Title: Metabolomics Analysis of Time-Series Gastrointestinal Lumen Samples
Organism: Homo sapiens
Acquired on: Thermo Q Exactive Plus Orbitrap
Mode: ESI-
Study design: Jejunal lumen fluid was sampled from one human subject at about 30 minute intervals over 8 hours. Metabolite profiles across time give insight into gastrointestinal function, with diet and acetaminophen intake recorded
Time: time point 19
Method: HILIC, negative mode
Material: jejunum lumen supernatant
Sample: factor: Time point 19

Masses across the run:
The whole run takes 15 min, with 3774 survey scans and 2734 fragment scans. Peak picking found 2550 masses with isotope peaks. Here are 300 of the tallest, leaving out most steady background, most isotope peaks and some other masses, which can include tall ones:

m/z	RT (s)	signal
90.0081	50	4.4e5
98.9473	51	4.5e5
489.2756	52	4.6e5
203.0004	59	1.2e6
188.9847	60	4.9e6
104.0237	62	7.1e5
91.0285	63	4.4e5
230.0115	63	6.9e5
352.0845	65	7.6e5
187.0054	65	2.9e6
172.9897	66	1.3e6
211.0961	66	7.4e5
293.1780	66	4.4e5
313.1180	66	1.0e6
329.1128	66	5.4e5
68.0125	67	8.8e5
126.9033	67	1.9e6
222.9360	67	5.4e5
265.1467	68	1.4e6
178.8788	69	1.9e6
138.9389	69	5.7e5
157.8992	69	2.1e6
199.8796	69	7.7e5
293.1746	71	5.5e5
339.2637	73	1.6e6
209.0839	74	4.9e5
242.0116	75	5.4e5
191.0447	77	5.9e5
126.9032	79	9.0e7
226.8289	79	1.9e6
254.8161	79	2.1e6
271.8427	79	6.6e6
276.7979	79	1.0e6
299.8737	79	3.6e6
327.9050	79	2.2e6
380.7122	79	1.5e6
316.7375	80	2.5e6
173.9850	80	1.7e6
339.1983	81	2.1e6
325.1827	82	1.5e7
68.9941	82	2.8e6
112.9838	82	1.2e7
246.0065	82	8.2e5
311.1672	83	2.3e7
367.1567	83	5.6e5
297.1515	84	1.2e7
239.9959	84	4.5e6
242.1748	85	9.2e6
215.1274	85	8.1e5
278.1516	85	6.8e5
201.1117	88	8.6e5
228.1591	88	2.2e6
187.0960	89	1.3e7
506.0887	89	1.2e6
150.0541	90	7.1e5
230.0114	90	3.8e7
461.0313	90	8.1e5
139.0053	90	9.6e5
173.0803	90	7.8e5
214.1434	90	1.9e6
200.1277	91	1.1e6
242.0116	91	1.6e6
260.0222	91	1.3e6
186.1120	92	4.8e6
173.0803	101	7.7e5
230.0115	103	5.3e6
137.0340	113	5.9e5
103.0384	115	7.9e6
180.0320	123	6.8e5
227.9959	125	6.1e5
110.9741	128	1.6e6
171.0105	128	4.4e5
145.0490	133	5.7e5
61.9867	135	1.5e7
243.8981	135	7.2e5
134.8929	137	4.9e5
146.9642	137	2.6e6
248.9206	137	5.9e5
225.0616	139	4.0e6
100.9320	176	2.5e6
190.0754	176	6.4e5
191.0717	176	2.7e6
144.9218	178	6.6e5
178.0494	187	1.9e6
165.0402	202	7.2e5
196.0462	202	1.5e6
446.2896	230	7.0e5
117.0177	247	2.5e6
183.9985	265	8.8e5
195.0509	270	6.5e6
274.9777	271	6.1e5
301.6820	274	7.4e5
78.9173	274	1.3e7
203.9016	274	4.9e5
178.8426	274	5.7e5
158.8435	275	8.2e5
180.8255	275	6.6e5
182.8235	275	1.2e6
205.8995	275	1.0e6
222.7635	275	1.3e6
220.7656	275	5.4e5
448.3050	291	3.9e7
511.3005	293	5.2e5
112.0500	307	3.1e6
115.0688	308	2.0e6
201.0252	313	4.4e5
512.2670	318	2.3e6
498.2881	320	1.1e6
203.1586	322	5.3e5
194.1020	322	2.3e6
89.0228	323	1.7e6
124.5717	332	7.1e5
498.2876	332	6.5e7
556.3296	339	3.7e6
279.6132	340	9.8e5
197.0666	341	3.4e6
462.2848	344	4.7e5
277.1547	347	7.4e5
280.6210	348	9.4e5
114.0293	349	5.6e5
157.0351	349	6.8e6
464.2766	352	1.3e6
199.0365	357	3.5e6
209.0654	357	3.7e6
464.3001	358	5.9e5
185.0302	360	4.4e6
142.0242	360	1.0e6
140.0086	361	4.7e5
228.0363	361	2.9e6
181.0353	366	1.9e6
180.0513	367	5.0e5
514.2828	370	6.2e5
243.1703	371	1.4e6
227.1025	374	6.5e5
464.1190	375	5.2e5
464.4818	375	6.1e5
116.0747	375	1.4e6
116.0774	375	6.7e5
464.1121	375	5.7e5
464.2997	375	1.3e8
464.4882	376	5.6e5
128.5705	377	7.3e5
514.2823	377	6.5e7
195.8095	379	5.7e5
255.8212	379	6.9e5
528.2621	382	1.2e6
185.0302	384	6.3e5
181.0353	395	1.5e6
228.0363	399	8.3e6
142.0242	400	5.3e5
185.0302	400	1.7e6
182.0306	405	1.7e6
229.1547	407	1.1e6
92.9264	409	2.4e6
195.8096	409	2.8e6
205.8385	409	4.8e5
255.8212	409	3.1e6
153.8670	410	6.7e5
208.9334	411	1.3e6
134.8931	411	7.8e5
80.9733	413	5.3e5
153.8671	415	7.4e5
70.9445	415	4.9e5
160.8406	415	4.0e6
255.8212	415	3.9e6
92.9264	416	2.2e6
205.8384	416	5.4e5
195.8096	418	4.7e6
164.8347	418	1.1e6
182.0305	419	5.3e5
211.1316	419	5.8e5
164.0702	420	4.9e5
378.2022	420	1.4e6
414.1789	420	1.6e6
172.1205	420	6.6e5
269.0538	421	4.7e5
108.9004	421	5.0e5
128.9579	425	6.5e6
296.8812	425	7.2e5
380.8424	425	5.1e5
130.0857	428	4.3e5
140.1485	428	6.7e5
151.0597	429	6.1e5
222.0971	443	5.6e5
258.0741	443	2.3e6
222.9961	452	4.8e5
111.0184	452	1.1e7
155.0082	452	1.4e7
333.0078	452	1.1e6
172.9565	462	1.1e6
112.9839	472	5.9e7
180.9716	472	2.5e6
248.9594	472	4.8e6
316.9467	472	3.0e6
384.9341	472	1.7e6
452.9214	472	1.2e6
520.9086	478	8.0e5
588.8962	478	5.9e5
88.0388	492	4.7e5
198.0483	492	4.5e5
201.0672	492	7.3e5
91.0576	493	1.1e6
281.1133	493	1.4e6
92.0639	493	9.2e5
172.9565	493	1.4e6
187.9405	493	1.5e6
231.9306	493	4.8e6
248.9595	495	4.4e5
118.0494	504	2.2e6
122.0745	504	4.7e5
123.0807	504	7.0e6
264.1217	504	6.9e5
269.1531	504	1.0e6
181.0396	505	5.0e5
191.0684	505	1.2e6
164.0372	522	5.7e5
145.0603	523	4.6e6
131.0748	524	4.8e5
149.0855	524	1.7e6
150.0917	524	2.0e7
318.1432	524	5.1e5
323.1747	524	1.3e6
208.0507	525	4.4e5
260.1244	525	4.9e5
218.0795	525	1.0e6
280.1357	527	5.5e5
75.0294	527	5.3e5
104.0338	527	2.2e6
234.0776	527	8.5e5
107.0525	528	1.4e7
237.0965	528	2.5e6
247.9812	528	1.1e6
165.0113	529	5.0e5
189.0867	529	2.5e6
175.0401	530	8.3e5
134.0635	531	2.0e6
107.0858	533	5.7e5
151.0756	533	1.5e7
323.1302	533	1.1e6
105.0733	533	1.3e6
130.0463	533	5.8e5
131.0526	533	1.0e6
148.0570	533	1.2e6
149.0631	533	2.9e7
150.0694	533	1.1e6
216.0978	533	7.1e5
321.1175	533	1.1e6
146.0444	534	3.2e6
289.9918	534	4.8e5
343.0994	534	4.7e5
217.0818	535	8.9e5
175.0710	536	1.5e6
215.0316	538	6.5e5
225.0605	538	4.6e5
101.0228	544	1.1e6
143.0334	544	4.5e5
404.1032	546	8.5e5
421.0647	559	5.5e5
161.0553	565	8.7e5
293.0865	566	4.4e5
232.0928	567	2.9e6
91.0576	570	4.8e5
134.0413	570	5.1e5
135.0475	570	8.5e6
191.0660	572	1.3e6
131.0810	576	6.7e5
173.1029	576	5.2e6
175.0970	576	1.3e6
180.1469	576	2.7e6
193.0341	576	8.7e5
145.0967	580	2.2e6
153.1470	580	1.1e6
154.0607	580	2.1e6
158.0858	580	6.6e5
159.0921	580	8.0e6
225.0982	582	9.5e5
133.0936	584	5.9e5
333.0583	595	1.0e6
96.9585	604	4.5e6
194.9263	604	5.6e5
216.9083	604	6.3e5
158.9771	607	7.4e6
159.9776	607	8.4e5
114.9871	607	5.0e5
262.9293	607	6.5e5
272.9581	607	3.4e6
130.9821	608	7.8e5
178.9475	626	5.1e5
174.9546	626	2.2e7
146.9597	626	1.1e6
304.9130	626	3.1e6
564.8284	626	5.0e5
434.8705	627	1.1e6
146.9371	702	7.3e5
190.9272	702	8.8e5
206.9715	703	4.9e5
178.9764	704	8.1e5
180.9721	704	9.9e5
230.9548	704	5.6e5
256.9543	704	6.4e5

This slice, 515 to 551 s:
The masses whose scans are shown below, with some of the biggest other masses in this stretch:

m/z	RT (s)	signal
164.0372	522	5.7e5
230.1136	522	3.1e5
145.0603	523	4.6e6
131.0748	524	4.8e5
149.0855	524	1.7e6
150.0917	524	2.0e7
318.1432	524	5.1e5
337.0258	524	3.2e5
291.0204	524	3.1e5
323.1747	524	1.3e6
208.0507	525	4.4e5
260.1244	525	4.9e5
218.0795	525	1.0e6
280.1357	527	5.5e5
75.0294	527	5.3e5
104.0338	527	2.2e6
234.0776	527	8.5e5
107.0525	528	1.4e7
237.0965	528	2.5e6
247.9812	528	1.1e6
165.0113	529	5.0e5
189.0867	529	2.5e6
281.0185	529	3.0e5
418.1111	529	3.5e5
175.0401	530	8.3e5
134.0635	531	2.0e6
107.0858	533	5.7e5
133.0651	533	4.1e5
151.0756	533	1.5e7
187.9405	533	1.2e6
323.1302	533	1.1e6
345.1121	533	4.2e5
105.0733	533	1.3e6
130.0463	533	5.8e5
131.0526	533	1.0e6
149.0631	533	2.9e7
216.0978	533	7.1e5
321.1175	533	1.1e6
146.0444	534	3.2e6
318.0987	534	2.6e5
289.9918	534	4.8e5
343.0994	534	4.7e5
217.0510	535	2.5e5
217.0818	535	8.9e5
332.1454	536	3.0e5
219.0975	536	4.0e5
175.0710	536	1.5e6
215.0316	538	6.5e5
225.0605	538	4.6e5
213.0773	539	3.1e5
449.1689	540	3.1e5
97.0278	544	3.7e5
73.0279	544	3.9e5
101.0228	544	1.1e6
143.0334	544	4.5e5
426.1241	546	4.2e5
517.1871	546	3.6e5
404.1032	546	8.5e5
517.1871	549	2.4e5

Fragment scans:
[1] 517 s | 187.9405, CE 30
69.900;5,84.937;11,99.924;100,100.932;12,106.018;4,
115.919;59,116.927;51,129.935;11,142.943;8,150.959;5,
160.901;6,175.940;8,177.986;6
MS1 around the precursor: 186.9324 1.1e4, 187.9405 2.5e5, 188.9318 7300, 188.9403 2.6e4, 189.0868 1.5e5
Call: Reads as inorganic or metal-containing ion. Confidence 0.80.

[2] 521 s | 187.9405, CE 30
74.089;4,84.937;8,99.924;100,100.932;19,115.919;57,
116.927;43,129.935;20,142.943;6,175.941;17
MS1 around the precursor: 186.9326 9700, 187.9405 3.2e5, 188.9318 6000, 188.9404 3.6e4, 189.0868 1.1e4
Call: Reads as inorganic or metal-containing ion. Confidence 0.80.

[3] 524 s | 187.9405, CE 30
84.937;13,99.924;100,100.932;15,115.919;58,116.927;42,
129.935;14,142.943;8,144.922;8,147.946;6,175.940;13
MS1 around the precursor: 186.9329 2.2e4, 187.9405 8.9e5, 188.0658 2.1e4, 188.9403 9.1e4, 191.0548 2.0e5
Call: Reads as inorganic or metal-containing ion. Confidence 0.80.

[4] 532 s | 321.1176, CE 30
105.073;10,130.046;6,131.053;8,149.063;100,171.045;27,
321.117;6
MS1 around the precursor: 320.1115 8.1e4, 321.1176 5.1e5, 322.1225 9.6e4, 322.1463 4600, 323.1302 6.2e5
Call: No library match. Formula candidates: C17H21O4S-, score 0.13.

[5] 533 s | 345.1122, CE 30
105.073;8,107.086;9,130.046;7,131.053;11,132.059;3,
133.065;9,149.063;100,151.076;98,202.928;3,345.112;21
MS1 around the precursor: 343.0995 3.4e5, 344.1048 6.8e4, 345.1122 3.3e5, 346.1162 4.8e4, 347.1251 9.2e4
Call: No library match. Formula: undetermined.

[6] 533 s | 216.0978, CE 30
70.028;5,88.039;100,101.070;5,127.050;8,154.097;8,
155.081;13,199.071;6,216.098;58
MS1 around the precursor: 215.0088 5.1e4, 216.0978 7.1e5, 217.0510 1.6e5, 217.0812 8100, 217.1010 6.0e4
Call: Tentatively H-Gln-Ala-OH, CC(NC(=O)C(N)CCC(N)=O)C(=O)O or a related isomer (C8H15N3O4, [M-H]-). Confidence 0.68. Class: Carboxylic acids and derivatives.
Fragment ions: 70.028 = C3H4NO-; 88.039 = C3H6NO2-; 101.070 = C4H9N2O-; 127.050 = C5H7N2O2- loss of C3H7NO2; 154.097 = C7H12N3O- loss of CH2O3; 155.081 = C7H11N2O2- loss of CH3NO2; 199.071 = C8H11N2O4- loss of NH3; 216.098 = C8H14N3O4- precursor

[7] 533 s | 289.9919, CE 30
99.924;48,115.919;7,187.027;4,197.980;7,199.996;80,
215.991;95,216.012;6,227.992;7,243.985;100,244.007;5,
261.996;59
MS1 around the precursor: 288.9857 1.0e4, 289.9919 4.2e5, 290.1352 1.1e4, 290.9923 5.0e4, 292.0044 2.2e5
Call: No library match. Formula candidates: C13H8NO3S2-, score 0.58. Under C13H8NO3S2-: assigned product ions: 261.996 C12H8NO2S2-, 216.012 C11H6NO2S-, 215.991 C11H6NS2-. Losses from the precursor: CO to 261.996, CH2O2 to 243.985, C2H2O3 to 215.991.

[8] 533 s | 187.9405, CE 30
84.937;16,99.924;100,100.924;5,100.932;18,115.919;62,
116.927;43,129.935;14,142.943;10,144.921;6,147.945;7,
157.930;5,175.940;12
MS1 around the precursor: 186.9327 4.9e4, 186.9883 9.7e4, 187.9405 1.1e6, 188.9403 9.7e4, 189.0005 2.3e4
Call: Reads as inorganic or metal-containing ion. Confidence 0.80.

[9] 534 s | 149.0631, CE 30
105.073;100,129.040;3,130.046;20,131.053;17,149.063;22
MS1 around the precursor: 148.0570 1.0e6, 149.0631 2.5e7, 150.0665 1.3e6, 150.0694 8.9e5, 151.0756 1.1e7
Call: Ion formula probably C6H13O2S-. This scan alone may not settle the call. Confidence 0.75.
Fragment ions: 105.073 = C5H13S- loss of CO2; 131.053 = C6H11OS- loss of H2O; 149.063 = C6H13O2S- precursor

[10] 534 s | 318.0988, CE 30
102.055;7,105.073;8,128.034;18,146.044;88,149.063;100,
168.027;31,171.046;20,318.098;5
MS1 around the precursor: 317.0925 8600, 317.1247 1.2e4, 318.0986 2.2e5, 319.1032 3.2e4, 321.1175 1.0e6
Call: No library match. Formula candidates: C13H20NO6S-, score 0.59. Top candidate: [M-H]- of C13H21NO6S. Under C13H20NO6S-: assigned product ions: 171.046 C8H11O2S-, 168.027 C7H6NO4-, 149.063 C6H13O2S-, 146.044 C5H8NO4-, 128.034 C5H6NO3-, 105.073 C5H13S-, 102.055 C4H8NO2-.

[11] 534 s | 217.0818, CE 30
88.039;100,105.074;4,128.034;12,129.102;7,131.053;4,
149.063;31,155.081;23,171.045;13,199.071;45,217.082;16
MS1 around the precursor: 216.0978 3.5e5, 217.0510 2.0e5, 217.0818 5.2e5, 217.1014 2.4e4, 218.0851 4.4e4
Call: Likely Alanine glutamate, CC(N)C(=O)NC(CCC(=O)O)C(=O)O or a close isomer (C8H14N2O5, [M-H]-). Confidence 0.72.
Fragment ions: 88.039 = C3H6NO2-; 128.034 = C5H6NO3- loss of C3H7NO2; 129.102 = C6H13N2O- loss of C2O4; 155.081 = C7H11N2O2- loss of CH2O3; 199.071 = C8H11N2O4- loss of H2O; 217.082 = C8H13N2O5- precursor

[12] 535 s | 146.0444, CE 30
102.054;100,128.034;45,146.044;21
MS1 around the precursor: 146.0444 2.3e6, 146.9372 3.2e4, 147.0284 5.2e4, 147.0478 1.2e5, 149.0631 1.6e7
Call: Ion C5H8NO4-, likely [M-H]- of C5H9NO4; structure open. Confidence 0.98.
Fragment ions: 102.054 = C4H8NO2- loss of CO2; 128.034 = C5H6NO3- loss of H2O; 146.044 = C5H8NO4- precursor
Possible structures for C5H9NO4 [M-H]- (probability): glutamic acid, NC(CCC(=O)O)C(=O)O, p=0.44; threo-beta-Methylaspartic acid, CC(C(=O)O)C(N)C(=O)O, p=0.12; 3-Aminopentanedioic acid, NC(CC(=O)O)CC(=O)O, p=0.06; N-methyl-d-aspartic acid, CNC(CC(=O)O)C(=O)O, p=0.05; not listed, p=0.33

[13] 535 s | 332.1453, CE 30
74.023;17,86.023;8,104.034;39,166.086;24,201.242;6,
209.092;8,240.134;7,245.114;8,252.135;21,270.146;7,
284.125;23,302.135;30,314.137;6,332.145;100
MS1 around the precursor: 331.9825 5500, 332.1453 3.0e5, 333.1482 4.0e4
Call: Tentatively Val-Glu-Ser, CC(C)C(N)C(=O)NC(CCC(=O)O)C(=O)NC(CO)C(=O)O or a related isomer (C13H23N3O7, [M-H]-). This scan alone may not settle the call. Confidence 0.66.
Fragment ions: 74.023 = C2H4NO2-; 86.023 = C3H4NO2-; 104.034 = C3H6NO3-; 166.086 = C9H12NO2-; 209.092 = C10H13N2O3-; 240.134 = C11H18N3O3- loss of C2H4O4; 252.135 = C12H18N3O3- loss of CH4O4; 284.125 = C12H18N3O5- loss of CH4O2; 302.135 = C12H20N3O6- loss of CH2O; 332.145 = C13H22N3O7- precursor

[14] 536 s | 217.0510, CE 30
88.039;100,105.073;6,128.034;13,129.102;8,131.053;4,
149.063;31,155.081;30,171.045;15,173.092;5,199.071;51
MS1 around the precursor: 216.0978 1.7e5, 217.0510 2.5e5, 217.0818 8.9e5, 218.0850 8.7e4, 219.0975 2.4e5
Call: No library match. Formula: undetermined. The spectrum may be mixed.

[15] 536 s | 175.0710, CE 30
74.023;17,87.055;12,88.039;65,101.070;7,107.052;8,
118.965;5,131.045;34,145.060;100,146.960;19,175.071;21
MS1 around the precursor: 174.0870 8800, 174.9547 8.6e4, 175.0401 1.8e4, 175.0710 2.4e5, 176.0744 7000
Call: Ion C6H11N2O4-, likely [M-H]- of C6H12N2O4; structure open. Confidence 0.97. Class: Carboxylic acids and derivatives.
Fragment ions: 74.023 = C2H4NO2-; 87.055 = C3H7N2O- loss of C3H4O3; 88.039 = C3H6NO2- loss of C3H5NO2; 101.070 = C4H9N2O- loss of C2H2O3; 131.045 = C4H7N2O3- loss of C2H4O; 145.060 = C5H9N2O3- loss of CH2O; 175.071 = C6H11N2O4- precursor
Possible structures for C6H12N2O4 [M-H]- (probability): H-Thr-Gly-OH, CC(O)C(N)C(=O)NCC(=O)O, p=0.43; H-ser-ala-oh, CC(NC(=O)C(N)CO)C(=O)O, p=0.07; Glycyl-dl-threonine, CC(O)C(NC(=O)CN)C(=O)O, p=0.06; not listed, p=0.44

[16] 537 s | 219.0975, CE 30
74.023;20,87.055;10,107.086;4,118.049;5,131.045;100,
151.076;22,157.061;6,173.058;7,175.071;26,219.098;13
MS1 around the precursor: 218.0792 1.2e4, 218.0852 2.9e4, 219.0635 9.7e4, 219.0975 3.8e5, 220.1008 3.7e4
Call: Tentatively threonyl-threonine, CC(O)C(N)C(=O)NC(C(=O)O)C(C)O or a related isomer (C8H16N2O5, [M-H]-). Confidence 0.69. Class: Carboxylic acids and derivatives.
Fragment ions: 74.023 = C2H4NO2-; 87.055 = C3H7N2O-; 118.049 = C4H8NO3-; 131.045 = C4H7N2O3- loss of C4H8O2; 157.061 = C6H9N2O3- loss of C2H6O2; 175.071 = C6H11N2O4- loss of C2H4O; 219.098 = C8H15N2O5- precursor

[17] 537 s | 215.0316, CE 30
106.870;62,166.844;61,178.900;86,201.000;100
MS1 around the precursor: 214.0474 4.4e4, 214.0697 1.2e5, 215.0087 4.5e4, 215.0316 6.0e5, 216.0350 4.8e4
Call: Reads as inorganic or metal-containing ion. Confidence 0.65.

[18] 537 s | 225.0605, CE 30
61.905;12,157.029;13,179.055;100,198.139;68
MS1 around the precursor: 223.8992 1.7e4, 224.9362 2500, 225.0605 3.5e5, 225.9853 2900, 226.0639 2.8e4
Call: Ion formula probably C7H13O8-. Confidence 0.55.
Fragment ions: 179.055 = C6H11O6- loss of CH2O2

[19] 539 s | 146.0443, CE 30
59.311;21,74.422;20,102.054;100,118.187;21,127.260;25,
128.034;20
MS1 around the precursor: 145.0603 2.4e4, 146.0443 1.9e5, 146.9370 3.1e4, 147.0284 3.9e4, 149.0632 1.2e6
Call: C5H9NO4, seen as [M-H]-; assigned to glutamic acid, NC(CCC(=O)O)C(=O)O. Confidence 0.96.
Fragment ions: 102.054 = C4H8NO2- loss of CO2; 128.034 = C5H6NO3- loss of H2O
Possible structures for C5H9NO4 [M-H]- (probability): glutamic acid, NC(CCC(=O)O)C(=O)O, p=0.96; not listed, p=0.04

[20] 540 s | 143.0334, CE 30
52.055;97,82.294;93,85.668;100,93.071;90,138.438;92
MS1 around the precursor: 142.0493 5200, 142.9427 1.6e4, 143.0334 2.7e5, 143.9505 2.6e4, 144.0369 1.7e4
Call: Composition C6H7O4-; not identified further. This scan alone may not settle the call. Much of the strong signal is not assigned to this ion.

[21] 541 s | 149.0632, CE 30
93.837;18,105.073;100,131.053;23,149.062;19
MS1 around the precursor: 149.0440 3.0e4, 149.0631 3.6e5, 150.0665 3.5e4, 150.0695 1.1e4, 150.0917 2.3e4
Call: Ion formula probably C6H13O2S-. Confidence 0.77.
Fragment ions: 105.073 = C5H13S- loss of CO2; 131.053 = C6H11OS- loss of H2O; 149.062 = C6H13O2S- precursor

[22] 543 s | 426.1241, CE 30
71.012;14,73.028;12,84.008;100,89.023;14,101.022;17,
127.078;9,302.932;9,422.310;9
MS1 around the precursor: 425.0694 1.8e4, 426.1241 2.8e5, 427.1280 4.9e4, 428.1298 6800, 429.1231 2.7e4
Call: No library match. Formula: undetermined.

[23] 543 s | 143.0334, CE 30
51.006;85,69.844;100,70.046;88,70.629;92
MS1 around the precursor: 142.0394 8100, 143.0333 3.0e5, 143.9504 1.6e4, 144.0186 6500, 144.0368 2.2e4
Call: Composition C6H7O4-; not identified further. This scan alone may not settle the call. Much of the strong signal is not assigned to this ion.

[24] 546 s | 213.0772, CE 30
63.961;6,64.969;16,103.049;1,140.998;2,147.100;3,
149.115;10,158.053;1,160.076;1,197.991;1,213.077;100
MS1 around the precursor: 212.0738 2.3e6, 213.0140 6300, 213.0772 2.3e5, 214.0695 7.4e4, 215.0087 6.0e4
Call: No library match. Formula candidates: C7H17O5S-, score 0.36.

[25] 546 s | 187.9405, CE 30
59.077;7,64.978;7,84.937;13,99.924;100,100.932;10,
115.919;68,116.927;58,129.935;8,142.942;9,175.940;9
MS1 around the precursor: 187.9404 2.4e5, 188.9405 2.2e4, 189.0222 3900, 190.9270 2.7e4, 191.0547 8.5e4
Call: Reads as inorganic or metal-containing ion. Confidence 0.80.

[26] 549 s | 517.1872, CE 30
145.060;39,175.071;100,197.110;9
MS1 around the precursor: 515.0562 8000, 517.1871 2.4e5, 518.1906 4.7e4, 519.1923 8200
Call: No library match. Formula candidates: C17H34N4O12P-, score 0.12.

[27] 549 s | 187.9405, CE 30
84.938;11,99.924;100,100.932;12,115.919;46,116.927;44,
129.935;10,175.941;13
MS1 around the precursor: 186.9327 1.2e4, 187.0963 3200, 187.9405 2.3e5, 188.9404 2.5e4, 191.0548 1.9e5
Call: Reads as inorganic or metal-containing ion. Confidence 0.80.

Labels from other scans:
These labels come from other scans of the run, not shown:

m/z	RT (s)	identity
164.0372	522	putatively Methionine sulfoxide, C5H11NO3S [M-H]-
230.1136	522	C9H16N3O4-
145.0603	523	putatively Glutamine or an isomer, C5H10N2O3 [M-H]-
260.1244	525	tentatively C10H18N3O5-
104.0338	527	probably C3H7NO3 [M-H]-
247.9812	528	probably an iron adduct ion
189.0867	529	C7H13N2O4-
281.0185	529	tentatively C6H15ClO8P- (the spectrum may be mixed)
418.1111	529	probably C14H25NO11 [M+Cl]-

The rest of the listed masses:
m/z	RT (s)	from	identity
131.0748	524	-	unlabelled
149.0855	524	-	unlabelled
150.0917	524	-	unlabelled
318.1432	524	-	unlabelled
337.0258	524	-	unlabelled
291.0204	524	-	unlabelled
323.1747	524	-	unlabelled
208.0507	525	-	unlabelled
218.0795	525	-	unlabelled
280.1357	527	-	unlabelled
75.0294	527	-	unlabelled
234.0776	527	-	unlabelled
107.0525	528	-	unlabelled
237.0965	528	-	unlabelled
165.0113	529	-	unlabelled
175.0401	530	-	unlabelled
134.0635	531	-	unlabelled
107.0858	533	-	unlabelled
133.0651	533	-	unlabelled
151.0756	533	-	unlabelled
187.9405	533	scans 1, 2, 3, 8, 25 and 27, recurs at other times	probably an inorganic or metal-containing ion (perhaps background, or a peak's tail)
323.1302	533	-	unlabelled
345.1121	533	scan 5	unlabelled
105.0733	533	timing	probably an in-source fragment of the molecule that gives 149.0631 (tentatively C6H13O2S-)
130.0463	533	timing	probably an in-source fragment of the molecule that gives 149.0631 (tentatively C6H13O2S-)
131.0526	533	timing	probably an in-source fragment of the molecule that gives 149.0631 (tentatively C6H13O2S-)
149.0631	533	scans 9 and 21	tentatively C6H13O2S-
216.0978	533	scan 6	tentatively H-Gln-Ala-OH or an isomer, C8H15N3O4 [M-H]-
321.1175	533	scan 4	unlabelled
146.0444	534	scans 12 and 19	glutamic acid, C5H9NO4 [M-H]-
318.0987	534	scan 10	unlabelled
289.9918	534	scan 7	unlabelled
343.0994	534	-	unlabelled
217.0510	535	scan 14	unlabelled
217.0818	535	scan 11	likely Alanine glutamate or an isomer, C8H14N2O5 [M-H]-
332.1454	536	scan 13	tentatively Val-Glu-Ser or an isomer, C13H23N3O7 [M-H]-
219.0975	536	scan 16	tentatively threonyl-threonine or an isomer, C8H16N2O5 [M-H]-
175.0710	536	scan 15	probably C6H12N2O4 [M-H]-
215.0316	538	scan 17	probably an inorganic or metal-containing ion
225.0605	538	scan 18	tentatively C7H13O8-
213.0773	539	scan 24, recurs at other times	unlabelled (perhaps background, or a peak's tail)
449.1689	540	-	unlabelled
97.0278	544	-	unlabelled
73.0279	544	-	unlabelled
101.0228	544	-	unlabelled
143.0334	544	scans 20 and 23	probably C6H7O4- (the spectrum may be mixed)
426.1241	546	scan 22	unlabelled
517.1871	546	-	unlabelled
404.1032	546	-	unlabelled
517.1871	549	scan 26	unlabelled